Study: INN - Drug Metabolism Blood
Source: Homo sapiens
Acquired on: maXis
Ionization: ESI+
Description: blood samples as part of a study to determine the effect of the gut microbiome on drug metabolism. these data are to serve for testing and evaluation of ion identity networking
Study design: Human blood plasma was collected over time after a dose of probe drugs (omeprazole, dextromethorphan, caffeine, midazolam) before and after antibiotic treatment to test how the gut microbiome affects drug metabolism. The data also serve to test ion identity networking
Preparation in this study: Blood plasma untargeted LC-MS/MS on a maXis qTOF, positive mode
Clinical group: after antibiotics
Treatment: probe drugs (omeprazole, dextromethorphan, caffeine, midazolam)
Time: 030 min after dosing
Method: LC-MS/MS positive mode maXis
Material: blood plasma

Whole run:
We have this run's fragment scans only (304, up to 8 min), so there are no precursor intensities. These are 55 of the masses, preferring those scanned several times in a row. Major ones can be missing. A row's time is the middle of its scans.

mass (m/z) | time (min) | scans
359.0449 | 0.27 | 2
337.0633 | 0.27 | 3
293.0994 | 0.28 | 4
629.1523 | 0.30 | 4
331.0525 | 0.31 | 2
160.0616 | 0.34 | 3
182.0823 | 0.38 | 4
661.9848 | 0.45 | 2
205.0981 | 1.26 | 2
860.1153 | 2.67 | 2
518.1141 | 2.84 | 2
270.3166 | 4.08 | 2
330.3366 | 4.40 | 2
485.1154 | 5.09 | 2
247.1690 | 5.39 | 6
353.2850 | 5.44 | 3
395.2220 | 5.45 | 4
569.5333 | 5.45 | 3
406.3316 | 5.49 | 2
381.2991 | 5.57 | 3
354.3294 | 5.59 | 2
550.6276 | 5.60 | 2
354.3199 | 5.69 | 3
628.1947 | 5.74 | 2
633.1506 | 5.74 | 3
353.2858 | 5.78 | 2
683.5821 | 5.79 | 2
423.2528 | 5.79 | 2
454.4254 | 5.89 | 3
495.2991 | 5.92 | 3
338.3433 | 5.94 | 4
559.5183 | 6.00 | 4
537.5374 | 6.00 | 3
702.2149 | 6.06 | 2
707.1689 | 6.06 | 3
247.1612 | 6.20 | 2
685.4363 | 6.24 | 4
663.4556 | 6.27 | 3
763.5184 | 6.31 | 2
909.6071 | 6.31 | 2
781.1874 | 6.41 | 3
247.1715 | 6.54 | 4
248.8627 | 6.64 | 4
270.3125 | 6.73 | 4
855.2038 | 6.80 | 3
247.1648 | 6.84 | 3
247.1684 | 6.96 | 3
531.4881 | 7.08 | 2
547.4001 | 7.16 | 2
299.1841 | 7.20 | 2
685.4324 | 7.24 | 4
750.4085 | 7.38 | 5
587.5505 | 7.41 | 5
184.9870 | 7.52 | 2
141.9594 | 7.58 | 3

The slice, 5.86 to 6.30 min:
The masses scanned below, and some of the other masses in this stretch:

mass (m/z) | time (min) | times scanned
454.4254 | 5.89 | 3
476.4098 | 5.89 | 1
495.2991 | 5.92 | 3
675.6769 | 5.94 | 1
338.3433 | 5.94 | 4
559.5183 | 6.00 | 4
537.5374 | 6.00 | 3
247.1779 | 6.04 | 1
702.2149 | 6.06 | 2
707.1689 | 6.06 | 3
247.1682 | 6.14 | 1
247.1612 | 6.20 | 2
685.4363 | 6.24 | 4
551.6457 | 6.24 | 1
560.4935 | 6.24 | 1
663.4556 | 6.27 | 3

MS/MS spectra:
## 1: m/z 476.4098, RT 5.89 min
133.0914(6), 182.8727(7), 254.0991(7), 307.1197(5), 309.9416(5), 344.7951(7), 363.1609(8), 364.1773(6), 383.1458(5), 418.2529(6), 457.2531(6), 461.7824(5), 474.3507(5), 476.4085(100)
The ion is C28H55NNaO3+. This ion alone may not settle the call.

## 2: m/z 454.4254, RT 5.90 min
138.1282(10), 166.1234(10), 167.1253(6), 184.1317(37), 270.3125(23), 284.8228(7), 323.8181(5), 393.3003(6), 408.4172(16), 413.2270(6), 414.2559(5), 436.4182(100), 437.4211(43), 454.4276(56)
[M+H]+ of C28H55NO3; a weak lead is 10-(octadecylamino)-10-oxodecanoic acid, CCCCCCCCCCCCCCCCCCNC(=O)CCCCCCCCC(=O)O or something close to it. Class: Fatty Acyls.
Assigned peaks: 454.4276 = C28H56NO3+ (precursor); 436.4182 = C28H54NO2+ (loss of H2O); 408.4172 = C27H54NO+ (loss of CH2O2); 270.3125 = C18H40N+ (loss of C10H16O3); 184.1317 = C10H18NO2+; 166.1234 = C10H16NO+; 138.1282 = C9H16N+

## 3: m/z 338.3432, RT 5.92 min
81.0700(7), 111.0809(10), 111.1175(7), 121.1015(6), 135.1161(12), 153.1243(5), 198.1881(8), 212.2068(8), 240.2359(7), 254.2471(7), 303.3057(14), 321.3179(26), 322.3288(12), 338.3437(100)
Likely the lipid FA 22:1 amide (C22H43NO, [M+H]+).
Assigned peaks: 338.3437 = C22H44NO+ (precursor); 321.3179 = C22H41O+ (loss of NH3); 303.3057 = C22H39+ (loss of H2O + NH3); 254.2471 = C16H32NO+ (loss of C6H12); 135.1161 = C10H15+; 121.1015 = C9H13+; 111.1175 = C8H15+; 111.0809 = C7H11O+; 81.0700 = C6H9+

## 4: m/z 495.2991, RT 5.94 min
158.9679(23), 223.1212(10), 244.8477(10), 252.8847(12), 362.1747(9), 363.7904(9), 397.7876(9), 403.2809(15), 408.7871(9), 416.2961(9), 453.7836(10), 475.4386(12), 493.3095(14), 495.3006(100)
The ion is C29H45NaO3P+. This ion alone may not settle the call.

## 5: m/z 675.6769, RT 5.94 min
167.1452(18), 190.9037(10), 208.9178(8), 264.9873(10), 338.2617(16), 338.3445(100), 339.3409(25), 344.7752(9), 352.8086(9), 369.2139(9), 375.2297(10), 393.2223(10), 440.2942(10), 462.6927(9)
Comes out with scan 3, and the two masses fit one molecule, C22H43NO, as [M+H]+ there and [2M+H]+ here. The ion is then C44H87N2O2+.
Assigned peaks: 339.3409 = C21H43N2O+; 338.3445 = C22H44NO+

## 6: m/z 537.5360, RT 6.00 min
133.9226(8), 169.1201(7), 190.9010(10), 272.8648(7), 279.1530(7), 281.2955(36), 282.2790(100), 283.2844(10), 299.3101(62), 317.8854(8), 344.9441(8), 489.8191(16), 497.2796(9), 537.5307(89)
Ion formula probably C34H69N2O2+. Class: Fatty Acyls.
Assigned peaks: 537.5307 = C34H69N2O2+ (precursor); 282.2790 = C18H36NO+; 281.2955 = C18H37N2+
Candidates for C34H68N2O2 [M+H]+, with the chance of each: N-[2-(hexadecanoylamino)ethyl]hexadecanamide, CCCCCCCCCCCCCCCC(=O)NCCNC(=O)CCCCCCCCCCCCCCC: 0.34; other: 0.66

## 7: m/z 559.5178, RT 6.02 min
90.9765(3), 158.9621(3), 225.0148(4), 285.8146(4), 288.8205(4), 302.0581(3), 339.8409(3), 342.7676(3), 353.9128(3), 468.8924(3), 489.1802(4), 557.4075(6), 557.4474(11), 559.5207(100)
Ion formula probably C34H68N2NaO2+. This ion alone may not settle the call.

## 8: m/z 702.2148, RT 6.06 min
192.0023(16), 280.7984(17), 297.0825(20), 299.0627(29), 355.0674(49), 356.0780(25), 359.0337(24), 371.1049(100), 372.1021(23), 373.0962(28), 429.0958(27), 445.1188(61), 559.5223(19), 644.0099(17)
Reads as siloxane background ion. This scan alone may not settle the call.

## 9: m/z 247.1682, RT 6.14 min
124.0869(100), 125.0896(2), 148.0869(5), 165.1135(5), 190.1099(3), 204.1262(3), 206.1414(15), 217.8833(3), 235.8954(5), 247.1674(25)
Ion formula probably C12H19N6+. This scan alone may not settle the call.
Assigned peaks: 247.1674 = C12H19N6+ (precursor); 206.1414 = C10H16N5+ (loss of C2H3N); 165.1135 = C8H13N4+ (loss of C4H6N2); 148.0869 = C8H10N3+ (loss of C4H9N3); 124.0869 = C6H10N3+ (loss of C6H9N3)

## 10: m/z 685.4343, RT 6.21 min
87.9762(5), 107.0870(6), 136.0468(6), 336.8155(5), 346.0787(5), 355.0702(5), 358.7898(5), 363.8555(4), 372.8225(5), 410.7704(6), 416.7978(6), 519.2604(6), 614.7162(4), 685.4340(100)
The ion is C42H63NaO4P+. This ion alone may not settle the call.

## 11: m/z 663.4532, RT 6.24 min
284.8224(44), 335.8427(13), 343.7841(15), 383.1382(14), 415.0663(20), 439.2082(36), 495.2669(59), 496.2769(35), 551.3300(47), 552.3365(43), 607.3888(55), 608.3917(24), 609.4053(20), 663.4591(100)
[M+H]+ of C42H63O4P; a weak lead is Tris(2,4-di-tert-butylphenyl)phosphate, CC(C)(C)c1ccc(OP(=O)(Oc2ccc(C(C)(C)C)cc2C(C)(C)C)Oc2ccc(C(C)(C)C)cc2C(C)(C)C)c(C(C)(C)C)c1 or something close to it.

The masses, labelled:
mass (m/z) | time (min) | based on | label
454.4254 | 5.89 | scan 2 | tentatively 10-(octadecylamino)-10-oxodecanoic acid or an isomer, C28H55NO3 [M+H]+, usually a lab contaminant
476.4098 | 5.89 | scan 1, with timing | probably [M+Na]+ of the molecule that gives 454.4254 (tentatively 10-(octadecylamino)-10-oxodecanoic acid or an isomer), usually a lab contaminant
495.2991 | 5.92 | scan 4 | probably C29H45NaO3P+
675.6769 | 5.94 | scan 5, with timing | probably [2M+H]+ of the molecule that gives 338.3433 (likely FA 22:1 amide), usually a lab contaminant
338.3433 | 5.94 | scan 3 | likely FA 22:1 amide, C22H43NO [M+H]+, usually a lab contaminant
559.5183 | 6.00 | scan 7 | tentatively C34H68N2NaO2+
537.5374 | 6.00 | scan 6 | tentatively C34H69N2O2+
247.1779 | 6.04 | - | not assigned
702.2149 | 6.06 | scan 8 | probably a siloxane background ion
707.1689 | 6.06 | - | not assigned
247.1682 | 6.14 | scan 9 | tentatively C12H19N6+
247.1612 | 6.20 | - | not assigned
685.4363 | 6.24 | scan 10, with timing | probably [M+Na]+ of the molecule that gives 663.4556 (tentatively Tris(2,4-di-tert-butylphenyl)phosphate or an isomer), usually a lab contaminant
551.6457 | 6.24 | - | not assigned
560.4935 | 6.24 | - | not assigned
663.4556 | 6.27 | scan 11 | tentatively Tris(2,4-di-tert-butylphenyl)phosphate or an isomer, C42H63O4P [M+H]+, usually a lab contaminant

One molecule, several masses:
- At 5.89 min, 2 masses probably come from one molecule, tentatively 10-(octadecylamino)-10-oxodecanoic acid or an isomer (C28H55NO3), usually a lab contaminant: 454.4254 [M+H]+ and 476.4098 [M+Na]+.
- At 5.94 min, 2 masses probably come from one molecule, likely FA 22:1 amide (C22H43NO), usually a lab contaminant: 338.3433 [M+H]+ and 675.6769 [2M+H]+.
- At 6.27 min, 2 masses probably come from one molecule, tentatively Tris(2,4-di-tert-butylphenyl)phosphate or an isomer (C42H63O4P), usually a lab contaminant: 663.4556 [M+H]+ and 685.4363 [M+Na]+.